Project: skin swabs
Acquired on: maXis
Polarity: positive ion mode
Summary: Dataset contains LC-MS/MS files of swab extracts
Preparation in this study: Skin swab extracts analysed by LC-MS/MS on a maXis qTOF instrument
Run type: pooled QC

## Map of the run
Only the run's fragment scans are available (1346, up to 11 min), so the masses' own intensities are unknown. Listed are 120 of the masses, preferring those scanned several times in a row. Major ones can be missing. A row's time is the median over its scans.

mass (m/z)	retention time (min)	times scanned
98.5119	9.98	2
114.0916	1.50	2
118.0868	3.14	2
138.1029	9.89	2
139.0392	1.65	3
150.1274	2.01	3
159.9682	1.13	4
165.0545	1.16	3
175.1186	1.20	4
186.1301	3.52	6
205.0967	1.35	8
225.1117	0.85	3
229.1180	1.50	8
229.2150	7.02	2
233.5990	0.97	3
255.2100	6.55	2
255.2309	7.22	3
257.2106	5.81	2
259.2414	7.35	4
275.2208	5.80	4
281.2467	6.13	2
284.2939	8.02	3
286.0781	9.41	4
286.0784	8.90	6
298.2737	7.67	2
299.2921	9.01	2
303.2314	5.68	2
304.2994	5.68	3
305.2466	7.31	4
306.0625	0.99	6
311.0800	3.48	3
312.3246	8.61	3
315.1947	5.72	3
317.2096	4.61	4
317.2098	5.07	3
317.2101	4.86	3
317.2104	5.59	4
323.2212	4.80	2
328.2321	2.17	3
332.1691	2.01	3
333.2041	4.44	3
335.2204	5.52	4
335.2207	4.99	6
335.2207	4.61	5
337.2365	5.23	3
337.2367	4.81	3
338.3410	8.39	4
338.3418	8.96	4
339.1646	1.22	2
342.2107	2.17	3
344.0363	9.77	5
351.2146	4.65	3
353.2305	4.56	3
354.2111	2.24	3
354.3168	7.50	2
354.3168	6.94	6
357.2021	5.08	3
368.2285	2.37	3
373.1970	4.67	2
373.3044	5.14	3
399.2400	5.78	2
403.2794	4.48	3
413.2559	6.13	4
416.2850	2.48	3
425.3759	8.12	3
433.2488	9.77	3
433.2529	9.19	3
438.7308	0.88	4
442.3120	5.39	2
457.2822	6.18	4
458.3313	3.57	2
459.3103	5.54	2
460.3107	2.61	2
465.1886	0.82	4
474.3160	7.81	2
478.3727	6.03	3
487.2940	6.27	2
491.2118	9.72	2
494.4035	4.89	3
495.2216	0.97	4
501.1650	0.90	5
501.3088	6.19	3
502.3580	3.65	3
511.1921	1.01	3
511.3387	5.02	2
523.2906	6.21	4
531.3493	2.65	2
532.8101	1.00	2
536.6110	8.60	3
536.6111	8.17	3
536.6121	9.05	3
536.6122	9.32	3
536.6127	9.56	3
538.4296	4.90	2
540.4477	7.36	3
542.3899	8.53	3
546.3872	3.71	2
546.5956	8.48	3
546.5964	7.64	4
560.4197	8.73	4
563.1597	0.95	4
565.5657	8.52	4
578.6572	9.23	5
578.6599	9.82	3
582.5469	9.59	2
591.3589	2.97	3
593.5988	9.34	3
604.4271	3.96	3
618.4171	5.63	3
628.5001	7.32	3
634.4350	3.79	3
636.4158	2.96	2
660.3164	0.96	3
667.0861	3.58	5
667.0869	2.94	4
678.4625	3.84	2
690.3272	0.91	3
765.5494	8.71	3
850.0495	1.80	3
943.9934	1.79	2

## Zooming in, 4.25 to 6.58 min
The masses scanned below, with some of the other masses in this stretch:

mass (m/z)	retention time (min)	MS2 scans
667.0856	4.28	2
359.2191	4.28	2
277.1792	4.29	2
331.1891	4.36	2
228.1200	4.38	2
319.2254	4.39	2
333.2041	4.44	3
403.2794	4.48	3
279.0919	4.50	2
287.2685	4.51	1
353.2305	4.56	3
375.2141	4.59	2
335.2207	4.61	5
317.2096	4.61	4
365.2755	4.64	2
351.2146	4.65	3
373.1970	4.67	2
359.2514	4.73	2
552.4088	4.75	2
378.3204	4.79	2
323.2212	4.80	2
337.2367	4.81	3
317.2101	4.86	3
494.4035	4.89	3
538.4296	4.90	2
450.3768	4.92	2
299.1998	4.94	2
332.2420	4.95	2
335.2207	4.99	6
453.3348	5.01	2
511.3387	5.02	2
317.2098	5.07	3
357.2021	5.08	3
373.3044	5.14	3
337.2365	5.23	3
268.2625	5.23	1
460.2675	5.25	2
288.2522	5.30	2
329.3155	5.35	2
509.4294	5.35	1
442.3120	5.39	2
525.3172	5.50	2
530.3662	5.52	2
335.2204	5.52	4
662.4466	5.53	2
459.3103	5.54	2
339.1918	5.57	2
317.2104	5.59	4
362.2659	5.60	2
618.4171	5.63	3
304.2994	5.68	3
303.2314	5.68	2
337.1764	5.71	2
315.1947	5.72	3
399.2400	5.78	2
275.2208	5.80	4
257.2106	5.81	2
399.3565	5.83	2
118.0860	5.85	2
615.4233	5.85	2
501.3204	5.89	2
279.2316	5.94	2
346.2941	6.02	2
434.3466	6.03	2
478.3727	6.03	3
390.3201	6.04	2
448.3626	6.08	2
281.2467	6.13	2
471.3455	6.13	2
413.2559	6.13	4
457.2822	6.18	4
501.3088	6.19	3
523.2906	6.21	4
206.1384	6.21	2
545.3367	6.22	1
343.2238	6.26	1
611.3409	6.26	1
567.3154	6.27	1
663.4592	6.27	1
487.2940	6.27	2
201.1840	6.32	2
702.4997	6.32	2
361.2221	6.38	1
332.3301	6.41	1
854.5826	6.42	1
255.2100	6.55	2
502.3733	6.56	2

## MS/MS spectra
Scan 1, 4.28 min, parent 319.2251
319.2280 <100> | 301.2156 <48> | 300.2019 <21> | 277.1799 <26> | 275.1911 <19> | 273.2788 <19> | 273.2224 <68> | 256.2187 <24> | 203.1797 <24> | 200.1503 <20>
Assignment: Neutral losses: H2O to 301.2156, C3H6 to 277.1799. C20H31O3+; most likely C20H30O3 as [M+H]+. No structure assigned.
Ranked candidates for C20H30O3 [M+H]+:
- Isosteviol, CC12CCC3C(CCC4C(C)(C(=O)O)CCCC34C)(CC1=O)C2: 10%
- something else: 90%

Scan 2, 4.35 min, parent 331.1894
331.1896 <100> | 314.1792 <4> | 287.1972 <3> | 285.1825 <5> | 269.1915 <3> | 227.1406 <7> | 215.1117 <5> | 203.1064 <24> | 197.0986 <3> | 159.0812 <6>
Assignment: Neutral losses: CO2 to 287.1972, CH2O2 to 285.1825. C20H27O4+; most likely C20H26O4 as [M+H]+. No structure assigned.

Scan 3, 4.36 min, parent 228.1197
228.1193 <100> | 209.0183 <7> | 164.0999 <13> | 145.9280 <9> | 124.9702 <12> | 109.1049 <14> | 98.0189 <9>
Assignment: Ion formula C9H19NNaO4+; adduct and structure open. Another ion of the same compound would help confirm this.

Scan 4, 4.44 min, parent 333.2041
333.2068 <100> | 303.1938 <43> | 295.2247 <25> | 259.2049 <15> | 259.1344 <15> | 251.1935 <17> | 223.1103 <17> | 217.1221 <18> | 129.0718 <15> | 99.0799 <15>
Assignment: Neutral losses: CH2O to 303.1938, C2H2O3 to 259.2049. Ion formula C20H29O4+; adduct and structure open. This scan alone may not settle the call.

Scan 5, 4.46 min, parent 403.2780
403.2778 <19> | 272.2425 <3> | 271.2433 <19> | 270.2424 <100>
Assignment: C20H39N2O6+; most likely C20H38N2O6 as [M+H]+. No structure assigned. This scan alone may not settle the call.
Ranked candidates for C20H38N2O6 [M+H]+:
- CCCCCCCCCCCC(=O)N(CCO)CCN(CC(=O)O)CC(=O)O: 21%
- CCCCCCCCCCCC(=O)NCCN(CCOCC(=O)O)CC(=O)O: 5%
- something else: 74%

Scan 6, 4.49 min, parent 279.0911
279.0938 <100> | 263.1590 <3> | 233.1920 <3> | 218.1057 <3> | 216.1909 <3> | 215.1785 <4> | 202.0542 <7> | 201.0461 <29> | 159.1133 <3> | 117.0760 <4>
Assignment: Neutral losses: C6H6 to 201.0461. Likely Triphenylphosphine oxide, O=P(c1ccccc1)(c1ccccc1)c1ccccc1 (C18H15OP, [M+H]+).
Ranked candidates for C18H15OP [M+H]+:
- Triphenylphosphine oxide, O=P(c1ccccc1)(c1ccccc1)c1ccccc1: 84%
- something else: 16%

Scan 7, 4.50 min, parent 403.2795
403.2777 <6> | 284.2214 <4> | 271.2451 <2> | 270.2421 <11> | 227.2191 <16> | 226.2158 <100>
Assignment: Best ion formula, uncertain: C20H39N2O6+. Class: Carboxylic acids and derivatives.
Ranked candidates for C20H38N2O6 [M+H]+:
- CCCCCCCCCCCC(=O)N(CCO)CCN(CC(=O)O)CC(=O)O: 28%
- CCCCCCCCCCCC(=O)NCCN(CCOCC(=O)O)CC(=O)O: 10%
- something else: 62%

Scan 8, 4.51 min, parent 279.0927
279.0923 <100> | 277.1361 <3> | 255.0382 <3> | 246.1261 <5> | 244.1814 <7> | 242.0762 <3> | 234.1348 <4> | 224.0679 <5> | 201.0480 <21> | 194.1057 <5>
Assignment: Neutral losses: C6H6 to 201.0480. Tentatively Triphenylphosphine oxide, O=P(c1ccccc1)(c1ccccc1)c1ccccc1 (C18H15OP, [M+H]+).

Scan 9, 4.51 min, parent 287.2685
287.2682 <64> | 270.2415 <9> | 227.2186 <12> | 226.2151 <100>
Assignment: C16H35N2O2+; most likely C16H34N2O2 as [M+H]+. No structure assigned.
Ranked candidates for C16H34N2O2 [M+H]+:
- N-[2-(2-hydroxyethylamino)ethyl]dodecanamide, CCCCCCCCCCCC(=O)NCCNCCO: 47%
- N-(2-aminoethyl)-N-(2-hydroxyethyl)dodecanamide, CCCCCCCCCCCC(=O)N(CCN)CCO: 5%
- something else: 48%

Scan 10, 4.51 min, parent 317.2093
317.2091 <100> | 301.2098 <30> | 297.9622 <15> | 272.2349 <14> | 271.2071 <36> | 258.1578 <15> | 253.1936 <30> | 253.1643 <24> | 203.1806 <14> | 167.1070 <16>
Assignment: Neutral losses: CH2O2 + H2O to 253.1936. Best ion formula, uncertain: C20H29O3+.

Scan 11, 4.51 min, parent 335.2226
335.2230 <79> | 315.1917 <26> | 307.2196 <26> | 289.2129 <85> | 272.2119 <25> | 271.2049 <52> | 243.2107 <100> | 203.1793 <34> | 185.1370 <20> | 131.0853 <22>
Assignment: Neutral losses: CH2O2 + H2O to 271.2049, C5H8O4 to 203.1793. Ion formula C20H31O4+; adduct and structure open.

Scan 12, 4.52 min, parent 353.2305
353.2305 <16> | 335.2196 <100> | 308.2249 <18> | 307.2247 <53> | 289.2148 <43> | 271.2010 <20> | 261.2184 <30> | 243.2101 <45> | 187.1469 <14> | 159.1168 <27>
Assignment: C20H33O5+; most likely C20H32O5 as [M+H]+. No structure assigned.

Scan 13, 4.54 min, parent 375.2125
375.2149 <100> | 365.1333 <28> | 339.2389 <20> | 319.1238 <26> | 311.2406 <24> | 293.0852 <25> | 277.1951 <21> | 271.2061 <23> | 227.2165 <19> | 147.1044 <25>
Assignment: Elutes with scan 12, and together they fit one molecule, C20H32O5, as [M+H]+ there and [M+Na]+ here. The ion is then C20H32NaO5+.

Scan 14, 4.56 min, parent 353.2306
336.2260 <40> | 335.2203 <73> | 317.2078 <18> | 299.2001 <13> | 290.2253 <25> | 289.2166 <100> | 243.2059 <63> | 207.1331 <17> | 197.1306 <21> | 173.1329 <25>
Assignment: Neutral losses: H2O to 335.2203, 2 H2O to 317.2078, 3 H2O to 299.2001, CH2O2 + H2O to 289.2166. C20H33O5+; most likely C20H32O5 as [M+H]+. No structure assigned.

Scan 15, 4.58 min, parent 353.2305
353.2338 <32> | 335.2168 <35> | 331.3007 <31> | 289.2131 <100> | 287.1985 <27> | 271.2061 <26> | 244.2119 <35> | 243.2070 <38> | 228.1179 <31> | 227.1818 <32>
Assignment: Neutral losses: CH2O2 + H2O to 289.2131. C20H33O5+; most likely C20H32O5 as [M+H]+. No structure assigned.

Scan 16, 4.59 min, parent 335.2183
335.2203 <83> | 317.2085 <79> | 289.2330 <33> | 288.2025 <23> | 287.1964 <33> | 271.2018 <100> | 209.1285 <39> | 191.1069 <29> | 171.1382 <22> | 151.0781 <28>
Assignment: Comes out with scan 12, and together they fit one molecule, C20H32O5, as [M+H]+ there and [M+H-H2O]+ here. So this ion is probably C20H31O4+.

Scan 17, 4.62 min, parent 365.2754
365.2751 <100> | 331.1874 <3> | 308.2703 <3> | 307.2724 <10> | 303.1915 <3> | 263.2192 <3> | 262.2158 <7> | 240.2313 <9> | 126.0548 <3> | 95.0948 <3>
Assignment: Lauramidopropyl betaine, CCCCCCCCCCCC(=O)NCCC[N+](C)(C)CC(=O)[O-] or a close isomer (C19H38N2O3, [M+Na]+).

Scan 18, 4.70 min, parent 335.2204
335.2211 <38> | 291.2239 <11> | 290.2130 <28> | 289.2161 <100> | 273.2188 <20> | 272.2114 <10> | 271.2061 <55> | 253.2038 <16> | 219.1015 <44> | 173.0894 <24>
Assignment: Appears at about the same time as scan 12, and the two masses fit one molecule, C20H32O5, as [M+H]+ there and [M+H-H2O]+ here. So this ion is probably C20H31O4+.

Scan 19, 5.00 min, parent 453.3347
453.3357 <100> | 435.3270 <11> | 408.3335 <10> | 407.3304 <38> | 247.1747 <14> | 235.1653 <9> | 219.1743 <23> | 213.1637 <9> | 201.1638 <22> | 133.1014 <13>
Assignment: Ion formula C30H45O3+; adduct and structure open.
Ranked candidates:
- euscaphic acid, CC1CCC2(C(=O)O)CCC3(C)C(=CCC4C5(C)CC(O)C(O)C(C)(C)C5CCC43C)C2C1(C)O as [M+H-2H2O]+: 6%
- Sculponeatic acid, CC1(C)C=C(CO)C2(C)C1CCC1(C)C2CC=C2C3C(O)C(C)(C)CCC3(C(=O)O)CCC21C as [M+H-H2O]+: 4%
- something else: 90%

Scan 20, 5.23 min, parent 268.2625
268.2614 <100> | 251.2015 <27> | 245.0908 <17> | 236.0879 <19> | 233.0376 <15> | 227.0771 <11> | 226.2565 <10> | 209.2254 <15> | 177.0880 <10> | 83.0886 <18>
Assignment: Best ion formula, uncertain: C17H34NO+. Another ion of the same compound would help confirm this.

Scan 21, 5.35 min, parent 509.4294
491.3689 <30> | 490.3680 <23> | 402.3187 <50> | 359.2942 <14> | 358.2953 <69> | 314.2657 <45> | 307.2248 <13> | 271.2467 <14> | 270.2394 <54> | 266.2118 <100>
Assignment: C28H58N2NaO4+; most likely C14H29NO2 as [2M+Na]+. No structure assigned. Another ion of the same compound would help confirm this.

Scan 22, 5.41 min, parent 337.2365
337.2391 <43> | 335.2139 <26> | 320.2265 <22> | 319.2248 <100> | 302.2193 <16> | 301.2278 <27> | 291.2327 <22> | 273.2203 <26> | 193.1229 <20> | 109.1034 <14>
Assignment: Ion formula C20H33O4+; adduct and structure open.

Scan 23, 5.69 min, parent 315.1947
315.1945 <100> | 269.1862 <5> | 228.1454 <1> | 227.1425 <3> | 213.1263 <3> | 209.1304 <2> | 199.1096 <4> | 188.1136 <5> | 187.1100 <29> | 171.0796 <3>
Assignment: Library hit: 1,4a-dimethyl-9-oxo-7-propan-2-yl-3,4,10,10a-tetrahydro-2H-phenanthrene-1-carboxylic acid; C20H26O3; [M+H]+; C1(C)(C(=O)O)CCCC2(C)c3ccc(C(C)C)cc3C(=O)CC12. No standard was run, so an isomer is possible. Class: Lipids and lipid-like molecules / Prenol lipids.

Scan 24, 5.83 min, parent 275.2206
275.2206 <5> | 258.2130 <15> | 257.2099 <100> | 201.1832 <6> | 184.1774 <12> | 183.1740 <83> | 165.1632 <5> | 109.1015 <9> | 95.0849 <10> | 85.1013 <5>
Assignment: Ion formula C15H31O4+; adduct and structure open. Class: Glycerolipids.

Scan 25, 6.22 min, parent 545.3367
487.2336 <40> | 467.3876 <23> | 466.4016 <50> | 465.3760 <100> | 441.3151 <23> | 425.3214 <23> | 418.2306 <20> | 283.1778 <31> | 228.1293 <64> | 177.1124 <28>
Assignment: Ion formula C25H53O10S+; adduct and structure open. This scan alone may not settle the call.

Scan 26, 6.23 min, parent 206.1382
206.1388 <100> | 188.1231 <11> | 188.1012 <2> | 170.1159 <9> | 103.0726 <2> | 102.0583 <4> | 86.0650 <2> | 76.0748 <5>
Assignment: Neutral losses: 2 H2O to 170.1159. Ion formula C9H20NO4+; adduct and structure open. This scan alone may not settle the call.

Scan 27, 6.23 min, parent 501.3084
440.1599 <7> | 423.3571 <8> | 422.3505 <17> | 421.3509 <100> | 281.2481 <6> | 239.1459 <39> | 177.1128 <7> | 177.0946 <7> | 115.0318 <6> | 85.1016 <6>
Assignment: Neutral losses: SO3 to 421.3509. [M+H]+ of C23H48O9S; a weak lead is CCCCCCCCCCCCCOCCOCCOCCOCCOCCOS(=O)(=O)O or something close to it. Class: Organic sulfuric acids and derivatives. This scan alone may not settle the call.

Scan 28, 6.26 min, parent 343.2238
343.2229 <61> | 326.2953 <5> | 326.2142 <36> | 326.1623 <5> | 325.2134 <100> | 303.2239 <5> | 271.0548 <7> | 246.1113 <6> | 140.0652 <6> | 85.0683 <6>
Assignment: Neutral losses: H2O to 325.2134. Best ion formula, uncertain: C20H32NaO3+.

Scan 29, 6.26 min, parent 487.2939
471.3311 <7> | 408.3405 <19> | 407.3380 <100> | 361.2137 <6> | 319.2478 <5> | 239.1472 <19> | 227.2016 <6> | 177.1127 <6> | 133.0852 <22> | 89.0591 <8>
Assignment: Neutral losses: SO3 to 407.3380. [M+H]+ of C22H46O9S; probably C12-alkyl-5-ethoxy-sulfate, CCCCCCCCCCCCOCCOCCOCCOCCOCCOS(=O)(=O)O or a near isomer.

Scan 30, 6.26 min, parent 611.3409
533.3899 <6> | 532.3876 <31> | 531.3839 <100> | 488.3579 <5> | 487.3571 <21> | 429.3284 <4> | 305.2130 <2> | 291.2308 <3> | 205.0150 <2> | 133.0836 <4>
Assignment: [M+Na]+ of C27H56O11S; a weak lead is CCCCCCCCCCCCCOCCOCCOCCOCCOCCOCCOCCOS(=O)(=O)O or something close to it. Class: Organic sulfuric acids and derivatives.

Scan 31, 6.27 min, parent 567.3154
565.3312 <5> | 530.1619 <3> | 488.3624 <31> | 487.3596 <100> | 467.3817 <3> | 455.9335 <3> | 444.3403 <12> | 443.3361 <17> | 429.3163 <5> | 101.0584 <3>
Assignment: Neutral losses: SO3 to 487.3596. [M+Na]+ of C25H52O10S; a weak lead is CCCCCCCCCCCCCOCCOCCOCCOCCOCCOCCOS(=O)(=O)O or something close to it. Class: Organic sulfuric acids and derivatives.

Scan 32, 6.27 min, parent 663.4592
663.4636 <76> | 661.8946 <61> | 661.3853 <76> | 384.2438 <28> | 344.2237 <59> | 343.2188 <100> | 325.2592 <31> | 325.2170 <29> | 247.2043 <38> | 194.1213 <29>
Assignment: Best ion formula, uncertain: C35H65O11+. The selected precursor is its M+2 isotope peak.

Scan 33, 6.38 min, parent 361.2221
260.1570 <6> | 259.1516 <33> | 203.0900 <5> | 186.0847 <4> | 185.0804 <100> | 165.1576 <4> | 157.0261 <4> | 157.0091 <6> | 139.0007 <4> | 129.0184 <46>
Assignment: Likely Tributyl citrate, CCCCOC(=O)CC(O)(CC(=O)OCCCC)C(=O)OCCCC (C18H32O7, [M+H]+). Class: Carboxylic acids and derivatives.
Ranked candidates for C18H32O7 [M+H]+:
- Tributyl citrate, CCCCOC(=O)CC(O)(CC(=O)OCCCC)C(=O)OCCCC: 84%
- something else: 16%

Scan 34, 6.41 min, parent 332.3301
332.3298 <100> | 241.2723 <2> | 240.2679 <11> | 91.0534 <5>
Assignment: Benzyl-dimethyl-tetradecylammonium, CCCCCCCCCCCCCC[N+](C)(C)Cc1ccccc1 or a close isomer (C23H42N, [M]+). Class: Benzene and substituted derivatives.

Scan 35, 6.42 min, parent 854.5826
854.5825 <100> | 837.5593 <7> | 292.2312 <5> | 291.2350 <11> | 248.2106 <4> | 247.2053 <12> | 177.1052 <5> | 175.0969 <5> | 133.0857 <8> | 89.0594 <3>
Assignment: Neutral losses: NH3 to 837.5593. Best ion formula, uncertain: C43H84NO15+.

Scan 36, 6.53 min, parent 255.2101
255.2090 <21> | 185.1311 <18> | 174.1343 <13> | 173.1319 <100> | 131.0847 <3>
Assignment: Ion formula C19H27+; adduct and structure open.

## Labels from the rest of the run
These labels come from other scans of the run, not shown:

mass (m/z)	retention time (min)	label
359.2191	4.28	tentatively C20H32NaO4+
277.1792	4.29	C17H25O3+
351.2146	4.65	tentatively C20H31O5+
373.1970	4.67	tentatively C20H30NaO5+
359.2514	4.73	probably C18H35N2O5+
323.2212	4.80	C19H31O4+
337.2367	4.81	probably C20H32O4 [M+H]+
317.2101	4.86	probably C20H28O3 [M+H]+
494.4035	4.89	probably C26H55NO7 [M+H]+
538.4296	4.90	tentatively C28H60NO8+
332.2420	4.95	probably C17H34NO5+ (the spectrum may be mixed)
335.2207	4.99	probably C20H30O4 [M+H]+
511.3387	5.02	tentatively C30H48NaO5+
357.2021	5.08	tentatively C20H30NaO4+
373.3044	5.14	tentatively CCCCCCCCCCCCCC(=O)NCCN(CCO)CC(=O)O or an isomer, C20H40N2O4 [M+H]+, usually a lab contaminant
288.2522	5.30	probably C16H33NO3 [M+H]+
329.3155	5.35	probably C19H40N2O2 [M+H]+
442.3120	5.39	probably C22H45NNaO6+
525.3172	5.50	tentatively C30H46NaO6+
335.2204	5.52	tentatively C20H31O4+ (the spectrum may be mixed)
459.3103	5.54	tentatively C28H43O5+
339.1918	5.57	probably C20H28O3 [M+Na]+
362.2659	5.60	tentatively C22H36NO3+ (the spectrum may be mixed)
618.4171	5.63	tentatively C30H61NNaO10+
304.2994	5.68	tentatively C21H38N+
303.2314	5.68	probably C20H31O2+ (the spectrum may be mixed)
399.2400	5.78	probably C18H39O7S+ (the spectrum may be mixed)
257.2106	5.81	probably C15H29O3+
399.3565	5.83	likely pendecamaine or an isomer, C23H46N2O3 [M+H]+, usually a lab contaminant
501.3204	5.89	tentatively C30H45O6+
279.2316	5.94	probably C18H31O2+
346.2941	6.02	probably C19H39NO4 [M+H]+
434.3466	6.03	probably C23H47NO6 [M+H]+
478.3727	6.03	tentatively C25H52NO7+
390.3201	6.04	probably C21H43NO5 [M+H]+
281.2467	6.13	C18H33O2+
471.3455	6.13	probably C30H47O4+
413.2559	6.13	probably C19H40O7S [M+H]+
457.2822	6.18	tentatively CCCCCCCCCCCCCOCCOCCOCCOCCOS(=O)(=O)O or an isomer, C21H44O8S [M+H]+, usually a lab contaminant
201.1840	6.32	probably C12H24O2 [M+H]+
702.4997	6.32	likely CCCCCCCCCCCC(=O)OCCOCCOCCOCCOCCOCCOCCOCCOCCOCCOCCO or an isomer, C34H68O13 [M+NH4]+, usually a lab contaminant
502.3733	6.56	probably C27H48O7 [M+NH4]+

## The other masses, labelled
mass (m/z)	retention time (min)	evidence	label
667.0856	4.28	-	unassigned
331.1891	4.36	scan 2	probably C20H26O4 [M+H]+
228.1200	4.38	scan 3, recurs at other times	probably C9H19NNaO4+ (perhaps background, or a peak's tail)
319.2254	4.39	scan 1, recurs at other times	probably C20H30O3 [M+H]+ (perhaps background, or a peak's tail)
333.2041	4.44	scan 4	probably C20H29O4+
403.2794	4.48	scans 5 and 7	probably C20H38N2O6 [M+H]+
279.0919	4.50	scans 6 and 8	likely Triphenylphosphine oxide, C18H15OP [M+H]+, usually a lab contaminant
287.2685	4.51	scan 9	probably C16H34N2O2 [M+H]+
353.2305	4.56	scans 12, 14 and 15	probably C20H32O5 [M+H]+
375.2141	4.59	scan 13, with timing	probably [M+Na]+ of the molecule that gives 353.2305 (C20H32O5)
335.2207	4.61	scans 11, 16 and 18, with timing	probably [M+H-H2O]+ of the molecule that gives 353.2305 (C20H32O5)
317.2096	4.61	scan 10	tentatively C20H29O3+
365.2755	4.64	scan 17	Lauramidopropyl betaine or an isomer, C19H38N2O3 [M+Na]+, usually a lab contaminant
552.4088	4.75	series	probably a PEG-type polymer or detergent, in a series with steps of C2H4O
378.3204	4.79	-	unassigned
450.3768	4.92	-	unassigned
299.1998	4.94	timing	probably [M+H-H2O]+ of the molecule that gives 317.2101 (C20H28O3)
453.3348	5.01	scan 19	C30H45O3+
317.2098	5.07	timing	probably [M+H-H2O]+ of the molecule that gives 335.2207 (C20H30O4)
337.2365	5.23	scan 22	C20H33O4+
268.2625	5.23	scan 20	tentatively C17H34NO+
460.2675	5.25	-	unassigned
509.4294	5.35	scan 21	probably C14H29NO2 [2M+Na]+
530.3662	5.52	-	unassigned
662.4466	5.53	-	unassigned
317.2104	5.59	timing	probably [M+H]+ of the molecule that gives 339.1918 (C20H28O3)
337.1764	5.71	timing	probably [M+Na]+ of the molecule that gives 315.1947 (C20H26O3)
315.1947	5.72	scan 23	putatively 1,4a-dimethyl-9-oxo-7-propan-2-yl-3,4,10,10a-tetrahydro-2H-phenanthrene-1-carboxylic acid, C20H26O3 [M+H]+
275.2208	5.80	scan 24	C15H31O4+
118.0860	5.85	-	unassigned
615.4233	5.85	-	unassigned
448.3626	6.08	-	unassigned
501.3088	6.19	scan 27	tentatively CCCCCCCCCCCCCOCCOCCOCCOCCOCCOS(=O)(=O)O or an isomer, C23H48O9S [M+H]+, usually a lab contaminant
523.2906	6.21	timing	probably [M+Na]+ of the molecule that gives 501.3088 (tentatively CCCCCCCCCCCCCOCCOCCOCCOCCOCCOS(=O)(=O)O or an isomer), usually a lab contaminant
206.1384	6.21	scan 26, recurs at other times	probably C9H20NO4+ (perhaps background, or a peak's tail)
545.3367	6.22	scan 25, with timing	probably [M+H]+ of the molecule that gives 567.3154 (tentatively CCCCCCCCCCCCCOCCOCCOCCOCCOCCOCCOS(=O)(=O)O or an isomer), usually a lab contaminant
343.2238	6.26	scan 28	tentatively C20H32NaO3+
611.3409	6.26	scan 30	tentatively CCCCCCCCCCCCCOCCOCCOCCOCCOCCOCCOCCOS(=O)(=O)O or an isomer, C27H56O11S [M+Na]+, usually a lab contaminant
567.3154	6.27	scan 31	tentatively CCCCCCCCCCCCCOCCOCCOCCOCCOCCOCCOS(=O)(=O)O or an isomer, C25H52O10S [M+Na]+, usually a lab contaminant
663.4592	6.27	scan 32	perhaps an isotope peak of C35H65O11+
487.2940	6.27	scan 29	likely C12-alkyl-5-ethoxy-sulfate or an isomer, C22H46O9S [M+H]+, usually a lab contaminant
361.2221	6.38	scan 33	likely Tributyl citrate, C18H32O7 [M+H]+, usually a lab contaminant
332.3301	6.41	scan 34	Benzyl-dimethyl-tetradecylammonium or an isomer, C23H42N [M]+, usually a lab contaminant
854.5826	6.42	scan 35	tentatively C43H84NO15+
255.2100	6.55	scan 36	C19H27+

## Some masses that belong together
- At 4.56 min, 3 masses probably come from one molecule, C20H32O5: 353.2305 [M+H]+, 375.2141 [M+Na]+ and 335.2207 [M+H-H2O]+.
- At 4.86 min, 2 masses probably come from one molecule, C20H28O3: 317.2101 [M+H]+ and 299.1998 [M+H-H2O]+.
- At 4.99 min, 2 masses probably come from one molecule, C20H30O4: 335.2207 [M+H]+ and 317.2098 [M+H-H2O]+.
- At 5.57 min, 2 masses probably come from one molecule, C20H28O3: 339.1918 [M+Na]+ and 317.2104 [M+H]+.
- At 5.72 min, 2 masses probably come from one molecule, putatively 1,4a-dimethyl-9-oxo-7-propan-2-yl-3,4,10,10a-tetrahydro-2H-phenanthrene-1-carboxylic acid (C20H26O3): 315.1947 [M+H]+ and 337.1764 [M+Na]+.
- At 6.19 min, 2 masses probably come from one molecule, tentatively CCCCCCCCCCCCCOCCOCCOCCOCCOCCOS(=O)(=O)O or an isomer (C23H48O9S), usually a lab contaminant: 501.3088 [M+H]+ and 523.2906 [M+Na]+.
- At 6.27 min, 2 masses probably come from one molecule, tentatively CCCCCCCCCCCCCOCCOCCOCCOCCOCCOCCOS(=O)(=O)O or an isomer (C25H52O10S), usually a lab contaminant: 567.3154 [M+Na]+ and 545.3367 [M+H]+.